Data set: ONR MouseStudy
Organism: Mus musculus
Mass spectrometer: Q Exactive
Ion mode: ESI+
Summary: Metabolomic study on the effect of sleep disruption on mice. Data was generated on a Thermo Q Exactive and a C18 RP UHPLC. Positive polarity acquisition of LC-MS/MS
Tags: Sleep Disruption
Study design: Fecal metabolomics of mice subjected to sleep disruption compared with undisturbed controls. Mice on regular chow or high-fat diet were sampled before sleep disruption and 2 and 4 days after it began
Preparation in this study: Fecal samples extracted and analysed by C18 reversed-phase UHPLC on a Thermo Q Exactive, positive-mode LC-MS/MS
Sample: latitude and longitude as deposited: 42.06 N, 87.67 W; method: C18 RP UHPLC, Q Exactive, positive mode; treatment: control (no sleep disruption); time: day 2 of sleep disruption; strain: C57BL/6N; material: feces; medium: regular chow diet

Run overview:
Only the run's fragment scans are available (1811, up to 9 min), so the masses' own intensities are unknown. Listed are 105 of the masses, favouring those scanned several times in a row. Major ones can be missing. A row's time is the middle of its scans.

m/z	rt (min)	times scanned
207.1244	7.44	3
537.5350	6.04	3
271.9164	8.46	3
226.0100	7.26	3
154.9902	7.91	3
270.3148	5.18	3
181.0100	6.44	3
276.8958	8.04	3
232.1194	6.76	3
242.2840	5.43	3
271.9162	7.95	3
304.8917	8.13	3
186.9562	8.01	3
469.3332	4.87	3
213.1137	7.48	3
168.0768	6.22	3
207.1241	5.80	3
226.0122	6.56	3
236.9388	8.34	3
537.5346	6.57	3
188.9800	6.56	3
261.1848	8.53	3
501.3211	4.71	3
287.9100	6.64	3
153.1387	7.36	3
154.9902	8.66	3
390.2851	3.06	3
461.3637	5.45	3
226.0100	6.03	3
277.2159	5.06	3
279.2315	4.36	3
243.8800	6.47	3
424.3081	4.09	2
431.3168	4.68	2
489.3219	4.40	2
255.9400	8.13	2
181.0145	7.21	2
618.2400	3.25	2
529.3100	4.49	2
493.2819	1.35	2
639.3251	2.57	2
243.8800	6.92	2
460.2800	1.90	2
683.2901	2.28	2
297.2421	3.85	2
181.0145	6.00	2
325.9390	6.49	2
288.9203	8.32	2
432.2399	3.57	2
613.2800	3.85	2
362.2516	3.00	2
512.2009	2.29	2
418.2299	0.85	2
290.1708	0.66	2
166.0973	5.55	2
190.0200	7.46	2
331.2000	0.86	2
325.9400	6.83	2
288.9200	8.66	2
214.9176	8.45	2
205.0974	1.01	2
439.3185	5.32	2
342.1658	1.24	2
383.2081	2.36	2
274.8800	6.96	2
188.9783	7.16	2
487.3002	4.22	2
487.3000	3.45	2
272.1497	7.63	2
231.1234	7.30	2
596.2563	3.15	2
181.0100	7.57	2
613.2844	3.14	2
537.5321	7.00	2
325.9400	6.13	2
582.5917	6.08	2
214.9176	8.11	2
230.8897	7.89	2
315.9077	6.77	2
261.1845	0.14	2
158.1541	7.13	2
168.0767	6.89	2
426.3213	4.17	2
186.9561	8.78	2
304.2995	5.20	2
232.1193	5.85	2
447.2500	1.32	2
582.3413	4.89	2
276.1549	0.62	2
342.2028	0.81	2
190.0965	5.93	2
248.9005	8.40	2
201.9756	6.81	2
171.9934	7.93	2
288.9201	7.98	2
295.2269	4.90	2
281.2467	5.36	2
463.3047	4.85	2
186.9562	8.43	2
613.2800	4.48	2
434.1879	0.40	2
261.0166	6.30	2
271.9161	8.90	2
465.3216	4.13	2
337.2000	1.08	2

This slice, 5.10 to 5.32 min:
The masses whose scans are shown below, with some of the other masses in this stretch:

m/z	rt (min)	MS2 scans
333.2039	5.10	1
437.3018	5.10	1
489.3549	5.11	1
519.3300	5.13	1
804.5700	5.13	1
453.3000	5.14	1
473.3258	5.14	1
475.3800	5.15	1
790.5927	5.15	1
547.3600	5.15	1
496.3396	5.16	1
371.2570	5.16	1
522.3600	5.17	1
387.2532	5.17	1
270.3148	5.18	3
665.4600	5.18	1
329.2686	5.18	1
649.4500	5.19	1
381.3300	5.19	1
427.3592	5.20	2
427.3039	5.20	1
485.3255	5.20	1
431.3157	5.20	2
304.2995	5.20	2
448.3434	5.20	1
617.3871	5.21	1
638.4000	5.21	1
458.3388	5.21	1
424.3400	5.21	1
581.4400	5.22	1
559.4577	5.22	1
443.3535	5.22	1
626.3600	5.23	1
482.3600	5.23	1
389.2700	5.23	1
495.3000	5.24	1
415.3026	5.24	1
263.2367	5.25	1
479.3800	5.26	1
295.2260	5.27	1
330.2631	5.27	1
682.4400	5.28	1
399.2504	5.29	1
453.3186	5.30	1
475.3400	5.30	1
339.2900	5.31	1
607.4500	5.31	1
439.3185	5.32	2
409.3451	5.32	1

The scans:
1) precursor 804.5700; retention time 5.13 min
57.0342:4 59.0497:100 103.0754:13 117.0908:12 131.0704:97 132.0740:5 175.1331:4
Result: Best ion formula, uncertain: C39H82NO15+. Confidence 0.69.
Peak formulas, by exact mass: m/z 175.1331 C9H19O3+; m/z 131.0704 C6H11O3+; m/z 117.0908 C6H13O2+; m/z 103.0754 C5H11O2+; m/z 59.0497 C3H7O+
Candidates for C39H78O15 [M+NH4]+, with the chance of each: CC(O)COC(C)COC(C)COC(C)COC(C)COC(C)COC(C)COC(C)COC(C)COC(C)COC(C)COC(C)COC(C)C(=O)O (in silico), p=11%; CC(O)COC(C)COC(C)COC(C)COC(C)COC(C)COC(C)COC(C)COC(C)COC(C)COC(C)COC(C)COCCC(=O)O, p=6%; something else, p=83%

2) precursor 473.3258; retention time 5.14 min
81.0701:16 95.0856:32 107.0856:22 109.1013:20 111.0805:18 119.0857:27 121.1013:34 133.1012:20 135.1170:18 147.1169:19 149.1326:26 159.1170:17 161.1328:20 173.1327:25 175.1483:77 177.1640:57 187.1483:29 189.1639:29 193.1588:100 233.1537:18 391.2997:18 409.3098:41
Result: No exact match. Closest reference: a known compound, C=C(C)C1CCC2(C(=O)O)CCC3(C)C(CCC4C5(C)CCC(=O)C(C)(C)C5C(O)CC43C)C12 ([M+H]+ 471.3469), shifted by +1.9793 (+O -CH2). So [M+H]+ of C29H44O5. Treat the relationship as a lead only.
Peak formulas, by exact mass: m/z 409.3098 C28H41O2+ (loss of CH2O2 + H2O); m/z 391.2997 C28H39O+; m/z 233.1537 C15H21O2+; m/z 193.1588 C13H21O+; m/z 189.1639 C14H21+; m/z 187.1483 C14H19+; m/z 177.1640 C13H21+; m/z 175.1483 C13H19+; m/z 173.1327 C13H17+; m/z 161.1328 C12H17+; m/z 159.1170 C12H15+; m/z 149.1326 C11H17+; m/z 147.1169 C11H15+; m/z 135.1170 C10H15+; m/z 133.1012 C10H13+; m/z 119.0857 C9H11+; m/z 111.0805 C7H11O+; m/z 109.1013 C8H13+; m/z 107.0856 C8H11+; m/z 95.0856 C7H11+; m/z 81.0701 C6H9+

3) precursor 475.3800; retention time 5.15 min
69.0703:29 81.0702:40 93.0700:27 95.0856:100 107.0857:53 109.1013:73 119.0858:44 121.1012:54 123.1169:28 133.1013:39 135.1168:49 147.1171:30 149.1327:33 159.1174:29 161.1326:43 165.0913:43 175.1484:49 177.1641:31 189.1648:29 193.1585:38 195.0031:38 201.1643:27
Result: The ion is C30H51O4+. Confidence 1.00. Likely class: Prenol lipids.
Peak formulas, by exact mass: m/z 201.1643 C15H21+; m/z 193.1585 C13H21O+; m/z 189.1648 C14H21+; m/z 177.1641 C13H21+; m/z 175.1484 C13H19+; m/z 165.0913 C10H13O2+; m/z 161.1326 C12H17+; m/z 159.1174 C12H15+; m/z 149.1327 C11H17+; m/z 147.1171 C11H15+; m/z 135.1168 C10H15+; m/z 133.1013 C10H13+; m/z 123.1169 C9H15+; m/z 119.0858 C9H11+; m/z 109.1013 C8H13+; m/z 107.0857 C8H11+; m/z 95.0856 C7H11+; m/z 93.0700 C7H9+; m/z 81.0702 C6H9+; m/z 69.0703 C5H9+

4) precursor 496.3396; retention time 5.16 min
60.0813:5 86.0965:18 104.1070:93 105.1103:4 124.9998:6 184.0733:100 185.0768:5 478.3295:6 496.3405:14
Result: Lipid: LPC 16:0 (C24H50NO7P, [M+H]+).
Peak formulas, by exact mass: m/z 496.3405 C24H51NO7P+ (precursor); m/z 478.3295 C24H49NO6P+ (loss of H2O); m/z 184.0733 C5H15NO4P+; m/z 124.9998 C2H6O4P+; m/z 104.1070 C5H14NO+; m/z 86.0965 C5H12N+; m/z 60.0813 C3H10N+

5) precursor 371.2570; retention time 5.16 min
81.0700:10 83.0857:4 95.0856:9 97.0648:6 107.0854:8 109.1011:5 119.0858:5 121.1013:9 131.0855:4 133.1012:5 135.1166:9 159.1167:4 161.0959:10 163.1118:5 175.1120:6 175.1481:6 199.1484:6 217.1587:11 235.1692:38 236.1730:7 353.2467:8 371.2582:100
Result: The ion is C24H35O3+. Confidence 1.00. Likely class: Steroids and steroid derivatives. May be an in-source fragment.
Peak formulas, by exact mass: m/z 371.2582 C24H35O3+ (precursor); m/z 353.2467 C24H33O2+ (loss of H2O); m/z 235.1692 C15H23O2+; m/z 217.1587 C15H21O+; m/z 199.1484 C15H19+; m/z 175.1481 C13H19+; m/z 175.1120 C12H15O+; m/z 163.1118 C11H15O+; m/z 161.0959 C11H13O+; m/z 159.1167 C12H15+; m/z 135.1166 C10H15+; m/z 133.1012 C10H13+; m/z 131.0855 C10H11+; m/z 119.0858 C9H11+; m/z 109.1011 C8H13+; m/z 107.0854 C8H11+; m/z 97.0648 C6H9O+; m/z 95.0856 C7H11+; m/z 83.0857 C6H11+; m/z 81.0700 C6H9+

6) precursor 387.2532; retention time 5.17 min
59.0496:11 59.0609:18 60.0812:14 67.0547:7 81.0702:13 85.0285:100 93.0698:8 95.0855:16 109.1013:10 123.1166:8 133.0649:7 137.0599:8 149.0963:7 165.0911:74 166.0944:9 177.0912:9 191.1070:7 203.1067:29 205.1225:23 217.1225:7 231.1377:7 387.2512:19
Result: The ion is C24H35O4+. Confidence 1.00.
Peak formulas, by exact mass: m/z 387.2512 C24H35O4+ (precursor); m/z 231.1377 C15H19O2+; m/z 217.1225 C14H17O2+; m/z 205.1225 C13H17O2+; m/z 203.1067 C13H15O2+; m/z 191.1070 C12H15O2+; m/z 177.0912 C11H13O2+; m/z 165.0911 C10H13O2+; m/z 149.0963 C10H13O+; m/z 137.0599 C8H9O2+; m/z 133.0649 C9H9O+; m/z 123.1166 C9H15+; m/z 109.1013 C8H13+; m/z 95.0855 C7H11+; m/z 93.0698 C7H9+; m/z 85.0285 C4H5O2+; m/z 81.0702 C6H9+; m/z 67.0547 C5H7+; m/z 59.0496 C3H7O+

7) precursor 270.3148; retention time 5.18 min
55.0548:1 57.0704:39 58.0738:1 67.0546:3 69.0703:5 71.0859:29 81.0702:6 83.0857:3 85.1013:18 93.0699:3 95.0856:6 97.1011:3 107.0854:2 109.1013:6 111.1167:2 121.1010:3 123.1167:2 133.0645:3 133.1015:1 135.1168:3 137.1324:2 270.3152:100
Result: The ion is C18H40N+. Confidence 1.00.
Peak formulas, by exact mass: m/z 270.3152 C18H40N+ (precursor); m/z 111.1167 C8H15+; m/z 97.1011 C7H13+; m/z 85.1013 C6H13+; m/z 83.0857 C6H11+; m/z 71.0859 C5H11+; m/z 69.0703 C5H9+; m/z 57.0704 C4H9+

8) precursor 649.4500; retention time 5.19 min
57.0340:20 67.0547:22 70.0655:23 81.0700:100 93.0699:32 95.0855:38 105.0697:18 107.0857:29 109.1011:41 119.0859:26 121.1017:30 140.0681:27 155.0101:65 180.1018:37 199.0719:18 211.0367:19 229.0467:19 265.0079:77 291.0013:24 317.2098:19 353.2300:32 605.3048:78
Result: Fragments with one fitting formula: 119.0859 C9H11+, 109.1011 C8H13+, 107.0857 C8H11+, 105.0697 C8H9+, 95.0855 C7H11+, 93.0699 C7H9+, 81.0700 C6H9+, 70.0655 C4H8N+, 67.0547 C5H7+, 57.0340 C3H5O+. Often a marker: 70.0655 (proline immonium); isomers are possible. No formula scored well. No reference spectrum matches.

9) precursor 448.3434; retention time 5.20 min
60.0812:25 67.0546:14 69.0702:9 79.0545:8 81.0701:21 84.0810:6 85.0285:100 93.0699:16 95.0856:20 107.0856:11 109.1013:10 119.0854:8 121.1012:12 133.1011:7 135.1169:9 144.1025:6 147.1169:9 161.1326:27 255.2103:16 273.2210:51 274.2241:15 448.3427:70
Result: Level 3: C27H45NO4 | [M+H]+ | CAR 20:4 or isomer. Belongs to acylcarnitine.
Peak formulas, by exact mass: m/z 448.3427 C27H46NO4+ (precursor); m/z 161.1326 C12H17+; m/z 147.1169 C11H15+; m/z 144.1025 C7H14NO2+; m/z 135.1169 C10H15+; m/z 133.1011 C10H13+; m/z 119.0854 C9H11+; m/z 109.1013 C8H13+; m/z 107.0856 C8H11+; m/z 95.0856 C7H11+; m/z 93.0699 C7H9+; m/z 85.0285 C4H5O2+; m/z 81.0701 C6H9+; m/z 79.0545 C6H7+; m/z 69.0702 C5H9+; m/z 67.0546 C5H7+; m/z 60.0812 C3H10N+

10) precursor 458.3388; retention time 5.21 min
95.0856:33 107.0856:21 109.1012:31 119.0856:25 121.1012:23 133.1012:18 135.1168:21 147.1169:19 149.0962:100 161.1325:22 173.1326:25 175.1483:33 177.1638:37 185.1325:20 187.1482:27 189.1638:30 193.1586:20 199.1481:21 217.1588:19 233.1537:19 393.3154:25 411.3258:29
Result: Fragments with one fitting formula: 173.1326 C13H17+, 161.1325 C12H17+, 147.1169 C11H15+, 135.1168 C10H15+, 133.1012 C10H13+, 119.0856 C9H11+, 109.1012 C8H13+, 107.0856 C8H11+, 95.0856 C7H11+. Formula candidates: C25H49NO4P+, score 0.37. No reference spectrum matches.

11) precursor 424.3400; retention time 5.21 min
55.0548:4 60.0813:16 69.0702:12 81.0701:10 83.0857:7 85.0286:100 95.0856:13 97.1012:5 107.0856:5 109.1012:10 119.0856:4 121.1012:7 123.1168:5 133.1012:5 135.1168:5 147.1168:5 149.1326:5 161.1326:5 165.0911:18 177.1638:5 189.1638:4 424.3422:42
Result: The ion is C25H46NO4+. Confidence 1.00.
Peak formulas, by exact mass: m/z 424.3422 C25H46NO4+ (precursor); m/z 189.1638 C14H21+; m/z 177.1638 C13H21+; m/z 165.0911 C10H13O2+; m/z 161.1326 C12H17+; m/z 149.1326 C11H17+; m/z 147.1168 C11H15+; m/z 135.1168 C10H15+; m/z 133.1012 C10H13+; m/z 123.1168 C9H15+; m/z 119.0856 C9H11+; m/z 109.1012 C8H13+; m/z 107.0856 C8H11+; m/z 97.1012 C7H13+; m/z 95.0856 C7H11+; m/z 85.0286 C4H5O2+; m/z 83.0857 C6H11+; m/z 81.0701 C6H9+; m/z 69.0702 C5H9+; m/z 60.0813 C3H10N+

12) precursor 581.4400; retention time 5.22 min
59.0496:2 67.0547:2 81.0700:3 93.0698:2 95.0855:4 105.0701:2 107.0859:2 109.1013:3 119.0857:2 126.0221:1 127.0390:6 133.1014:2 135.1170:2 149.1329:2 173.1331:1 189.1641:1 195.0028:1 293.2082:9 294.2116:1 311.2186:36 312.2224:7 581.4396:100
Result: Ion C32H62NaO7+, likely [M+Na]+ of C32H62O7; structure open. Confidence 0.95.
Peak formulas, by exact mass: m/z 581.4396 C32H62NaO7+ (precursor); m/z 311.2186 C16H32NaO4+; m/z 293.2082 C16H30NaO3+; m/z 149.1329 C11H17+; m/z 135.1170 C10H15+; m/z 133.1014 C10H13+; m/z 127.0390 C6H7O3+; m/z 119.0857 C9H11+; m/z 109.1013 C8H13+; m/z 107.0859 C8H11+; m/z 105.0701 C8H9+; m/z 95.0855 C7H11+; m/z 93.0698 C7H9+; m/z 81.0700 C6H9+; m/z 67.0547 C5H7+; m/z 59.0496 C3H7O+

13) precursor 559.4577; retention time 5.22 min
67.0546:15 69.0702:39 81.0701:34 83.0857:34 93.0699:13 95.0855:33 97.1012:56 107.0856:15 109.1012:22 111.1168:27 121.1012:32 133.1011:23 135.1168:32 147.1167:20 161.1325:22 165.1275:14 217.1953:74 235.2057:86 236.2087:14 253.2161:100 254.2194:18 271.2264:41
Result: Appears at about the same time as scan 12, and the two masses fit one molecule, C32H62O7, as [M+Na]+ there and [M+H]+ here. That would make the ion C32H63O7+.
Peak formulas, by exact mass: m/z 271.2264 C16H31O3+; m/z 253.2161 C16H29O2+; m/z 235.2057 C16H27O+; m/z 217.1953 C16H25+; m/z 165.1275 C11H17O+; m/z 161.1325 C12H17+; m/z 147.1167 C11H15+; m/z 135.1168 C10H15+; m/z 133.1011 C10H13+; m/z 111.1168 C8H15+; m/z 109.1012 C8H13+; m/z 107.0856 C8H11+; m/z 97.1012 C7H13+; m/z 95.0855 C7H11+; m/z 93.0699 C7H9+; m/z 83.0857 C6H11+; m/z 81.0701 C6H9+; m/z 69.0702 C5H9+; m/z 67.0546 C5H7+
Candidates for C32H62O7 [M+H]+, with the chance of each: O=C(O)CCCCCCCCC(O)CCCCCCOC(=O)CCCCCCCCC(O)CCCCCCO, p=7%; O=C(O)CCCCCCCCC(CCCCCCO)OC(=O)CCCCCCCCC(O)CCCCCCO, p=6%; something else, p=87%

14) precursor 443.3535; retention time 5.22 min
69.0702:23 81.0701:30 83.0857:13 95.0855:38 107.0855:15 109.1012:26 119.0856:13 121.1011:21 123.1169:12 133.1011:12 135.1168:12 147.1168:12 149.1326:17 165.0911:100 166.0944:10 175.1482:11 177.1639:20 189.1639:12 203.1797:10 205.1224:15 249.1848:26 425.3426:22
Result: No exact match. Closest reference: 24(S)-hydroxycholesterol, CC(C)C(O)CCC(C)C1CCC2C3CC=C4CC(O)CCC4(C)C3CCC12C ([M+H-H2O]+ 385.3465), shifted by +58.0055 (+C2H2O2). That gives C29H47O3+. The scaffold is a hypothesis.
Peak formulas, by exact mass: m/z 425.3426 C29H45O2+ (loss of H2O); m/z 249.1848 C16H25O2+; m/z 205.1224 C13H17O2+; m/z 203.1797 C15H23+; m/z 189.1639 C14H21+; m/z 177.1639 C13H21+; m/z 175.1482 C13H19+; m/z 165.0911 C10H13O2+; m/z 149.1326 C11H17+; m/z 147.1168 C11H15+; m/z 135.1168 C10H15+; m/z 133.1011 C10H13+; m/z 123.1169 C9H15+; m/z 119.0856 C9H11+; m/z 109.1012 C8H13+; m/z 107.0855 C8H11+; m/z 95.0855 C7H11+; m/z 83.0857 C6H11+; m/z 81.0701 C6H9+; m/z 69.0702 C5H9+

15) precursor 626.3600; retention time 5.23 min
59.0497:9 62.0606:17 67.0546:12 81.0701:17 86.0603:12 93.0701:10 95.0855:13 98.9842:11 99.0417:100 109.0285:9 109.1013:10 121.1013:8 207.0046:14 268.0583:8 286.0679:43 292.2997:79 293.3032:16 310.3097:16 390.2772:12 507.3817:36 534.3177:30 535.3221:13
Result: Fragments with one fitting formula: 109.1013 C8H13+, 95.0855 C7H11+, 93.0701 C7H9+, 86.0603 C4H8NO+, 81.0701 C6H9+, 67.0546 C5H7+, 62.0606 C2H8NO+, 59.0497 C3H7O+. No formula scored well. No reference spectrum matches.

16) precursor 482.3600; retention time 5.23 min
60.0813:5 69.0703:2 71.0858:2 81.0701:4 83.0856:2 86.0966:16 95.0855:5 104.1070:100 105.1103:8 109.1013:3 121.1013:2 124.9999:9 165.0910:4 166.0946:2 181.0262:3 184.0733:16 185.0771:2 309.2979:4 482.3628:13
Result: Tentative: LPC O-16:0 (C24H52NO6P, [M+H]+). Branching and the place of the chain on the backbone are not determined. Belongs to ether lysophosphatidylcholine.
Peak formulas, by exact mass: m/z 482.3628 C24H53NO6P+ (precursor); m/z 184.0733 C5H15NO4P+; m/z 124.9999 C2H6O4P+; m/z 104.1070 C5H14NO+; m/z 86.0966 C5H12N+; m/z 71.0858 C5H11+; m/z 60.0813 C3H10N+

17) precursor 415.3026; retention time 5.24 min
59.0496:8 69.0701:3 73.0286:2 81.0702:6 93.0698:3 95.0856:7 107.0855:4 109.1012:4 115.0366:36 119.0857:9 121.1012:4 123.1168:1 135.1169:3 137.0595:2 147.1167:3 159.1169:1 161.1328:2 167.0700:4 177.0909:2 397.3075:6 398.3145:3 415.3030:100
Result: Fragments with one fitting formula: 161.1328 C12H17+, 147.1167 C11H15+, 135.1169 C10H15+, 119.0857 C9H11+, 109.1012 C8H13+, 107.0855 C8H11+, 95.0856 C7H11+, 93.0698 C7H9+, 81.0702 C6H9+, 73.0286 C3H5O2+, 69.0701 C5H9+, 59.0496 C3H7O+. No formula scored well. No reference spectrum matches.

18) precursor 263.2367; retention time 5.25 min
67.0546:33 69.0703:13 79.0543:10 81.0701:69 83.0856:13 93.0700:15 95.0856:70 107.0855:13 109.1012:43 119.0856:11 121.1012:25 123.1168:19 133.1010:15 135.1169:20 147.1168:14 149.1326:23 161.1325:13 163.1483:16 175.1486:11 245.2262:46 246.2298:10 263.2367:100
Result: The ion is C18H31O+. Confidence 1.00. Likely class: Fatty Acyls.
Peak formulas, by exact mass: m/z 263.2367 C18H31O+ (precursor); m/z 245.2262 C18H29+ (loss of H2O); m/z 175.1486 C13H19+ (loss of C5H12O); m/z 163.1483 C12H19+; m/z 161.1325 C12H17+; m/z 149.1326 C11H17+; m/z 147.1168 C11H15+; m/z 135.1169 C10H15+; m/z 133.1010 C10H13+; m/z 123.1168 C9H15+; m/z 119.0856 C9H11+; m/z 109.1012 C8H13+; m/z 107.0855 C8H11+; m/z 95.0856 C7H11+; m/z 93.0700 C7H9+; m/z 83.0856 C6H11+; m/z 81.0701 C6H9+; m/z 79.0543 C6H7+; m/z 69.0703 C5H9+; m/z 67.0546 C5H7+

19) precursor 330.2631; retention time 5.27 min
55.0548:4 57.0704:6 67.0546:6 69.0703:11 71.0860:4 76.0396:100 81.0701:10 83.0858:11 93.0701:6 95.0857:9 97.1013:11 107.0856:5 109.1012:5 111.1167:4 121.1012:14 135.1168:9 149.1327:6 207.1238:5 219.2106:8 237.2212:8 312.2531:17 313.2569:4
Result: [M+H]+, C18H35NO4, CCCCCCCCCCCCCC(O)CC(=O)NCC(=O)O, 3-hydroxyhexadecanoyl glycine [level 2] Chain, branch and double-bond positions are not determined. Class: Carboxylic acids and derivatives.
Peak formulas, by exact mass: m/z 312.2531 C18H34NO3+ (loss of H2O); m/z 237.2212 C16H29O+ (loss of C2H7NO3); m/z 219.2106 C16H27+; m/z 149.1327 C11H17+; m/z 135.1168 C10H15+; m/z 111.1167 C8H15+; m/z 109.1012 C8H13+; m/z 107.0856 C8H11+; m/z 97.1013 C7H13+; m/z 95.0857 C7H11+; m/z 93.0701 C7H9+; m/z 83.0858 C6H11+; m/z 81.0701 C6H9+; m/z 76.0396 C2H6NO2+; m/z 71.0860 C5H11+; m/z 69.0703 C5H9+; m/z 67.0546 C5H7+; m/z 57.0704 C4H9+; m/z 55.0548 C4H7+

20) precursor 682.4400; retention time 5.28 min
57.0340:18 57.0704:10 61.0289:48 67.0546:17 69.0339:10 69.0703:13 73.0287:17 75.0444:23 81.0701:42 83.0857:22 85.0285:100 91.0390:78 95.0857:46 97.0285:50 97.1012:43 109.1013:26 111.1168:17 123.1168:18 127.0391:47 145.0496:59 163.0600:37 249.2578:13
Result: Ion C33H64NO13+, likely [M+NH4]+ of C33H60O13; structure open. Confidence 0.91.
Peak formulas, by exact mass: m/z 249.2578 C18H33+; m/z 163.0600 C6H11O5+; m/z 145.0496 C6H9O4+; m/z 127.0391 C6H7O3+; m/z 123.1168 C9H15+; m/z 111.1168 C8H15+; m/z 109.1013 C8H13+; m/z 97.1012 C7H13+; m/z 97.0285 C5H5O2+; m/z 95.0857 C7H11+; m/z 91.0390 C3H7O3+; m/z 85.0285 C4H5O2+; m/z 83.0857 C6H11+; m/z 81.0701 C6H9+; m/z 75.0444 C3H7O2+; m/z 73.0287 C3H5O2+; m/z 69.0703 C5H9+; m/z 69.0339 C4H5O+; m/z 67.0546 C5H7+; m/z 61.0289 C2H5O2+; m/z 57.0704 C4H9+; m/z 57.0340 C3H5O+

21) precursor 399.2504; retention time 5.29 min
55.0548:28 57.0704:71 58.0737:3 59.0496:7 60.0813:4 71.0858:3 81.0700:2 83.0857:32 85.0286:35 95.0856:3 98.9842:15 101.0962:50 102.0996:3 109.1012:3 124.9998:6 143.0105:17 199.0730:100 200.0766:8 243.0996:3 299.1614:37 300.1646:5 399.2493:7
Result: Best structure, with high confidence: Tri(butoxyethyl)phosphate, CCCCOCCOP(=O)(OCCOCCCC)OCCOCCCC (C18H39O7P, [M+H]+). Confidence 0.95.
Peak formulas, by exact mass: m/z 399.2493 C18H40O7P+ (precursor); m/z 299.1614 C12H28O6P+; m/z 199.0730 C6H16O5P+; m/z 143.0105 C2H8O5P+; m/z 124.9998 C2H6O4P+; m/z 101.0962 C6H13O+; m/z 98.9842 H4O4P+; m/z 85.0286 C4H5O2+; m/z 83.0857 C6H11+; m/z 59.0496 C3H7O+; m/z 57.0704 C4H9+; m/z 55.0548 C4H7+
Candidates for C18H39O7P [M+H]+, with the chance of each: Tri(butoxyethyl)phosphate, CCCCOCCOP(=O)(OCCOCCCC)OCCOCCCC, p=95%; something else, p=5%

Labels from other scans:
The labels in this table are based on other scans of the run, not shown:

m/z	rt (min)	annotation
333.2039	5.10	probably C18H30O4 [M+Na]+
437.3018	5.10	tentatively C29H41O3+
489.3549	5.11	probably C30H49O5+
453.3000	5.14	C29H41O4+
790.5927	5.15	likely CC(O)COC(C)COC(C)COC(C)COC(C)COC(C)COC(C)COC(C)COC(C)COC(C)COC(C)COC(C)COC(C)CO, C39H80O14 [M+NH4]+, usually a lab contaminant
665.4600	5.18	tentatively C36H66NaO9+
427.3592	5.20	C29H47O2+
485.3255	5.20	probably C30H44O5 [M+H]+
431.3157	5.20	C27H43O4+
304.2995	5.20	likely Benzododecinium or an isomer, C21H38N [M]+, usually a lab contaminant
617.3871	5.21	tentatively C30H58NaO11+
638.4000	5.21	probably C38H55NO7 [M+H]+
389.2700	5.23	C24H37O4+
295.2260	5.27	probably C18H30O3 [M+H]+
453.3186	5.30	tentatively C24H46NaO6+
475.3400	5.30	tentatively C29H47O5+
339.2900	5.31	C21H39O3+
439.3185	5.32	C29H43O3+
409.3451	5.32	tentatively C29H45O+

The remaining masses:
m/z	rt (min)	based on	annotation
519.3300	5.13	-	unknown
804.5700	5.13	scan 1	tentatively C39H82NO15+
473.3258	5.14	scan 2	probably C29H44O5 [M+H]+
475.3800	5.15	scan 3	C30H51O4+
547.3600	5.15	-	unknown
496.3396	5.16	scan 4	LPC 16:0, C24H50NO7P [M+H]+
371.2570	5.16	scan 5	C24H35O3+
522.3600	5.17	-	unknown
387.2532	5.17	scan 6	C24H35O4+
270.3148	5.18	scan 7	C18H40N+
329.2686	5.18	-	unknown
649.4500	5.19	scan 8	unknown
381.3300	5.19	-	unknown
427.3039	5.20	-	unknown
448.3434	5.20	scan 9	tentatively CAR 20:4 or an isomer, C27H45NO4 [M+H]+
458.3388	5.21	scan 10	unknown
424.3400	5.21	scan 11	C25H46NO4+
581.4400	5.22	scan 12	probably C32H62O7 [M+Na]+
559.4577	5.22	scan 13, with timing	probably [M+H]+ of the molecule that gives 581.4400 (C32H62O7)
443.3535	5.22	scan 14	C29H47O3+
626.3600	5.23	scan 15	unknown
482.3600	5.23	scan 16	tentatively LPC O-16:0 or an isomer, C24H52NO6P [M+H]+
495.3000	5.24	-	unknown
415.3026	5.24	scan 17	unknown
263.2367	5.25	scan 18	C18H31O+
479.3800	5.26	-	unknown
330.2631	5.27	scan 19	putatively 3-hydroxyhexadecanoyl glycine or an isomer, C18H35NO4 [M+H]+
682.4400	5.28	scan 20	probably C33H60O13 [M+NH4]+
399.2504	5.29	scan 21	Tri(butoxyethyl)phosphate, C18H39O7P [M+H]+, usually a lab contaminant
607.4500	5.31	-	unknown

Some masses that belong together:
- At 5.22 min, 2 masses probably come from one molecule, C32H62O7: 581.4400 [M+Na]+ and 559.4577 [M+H]+.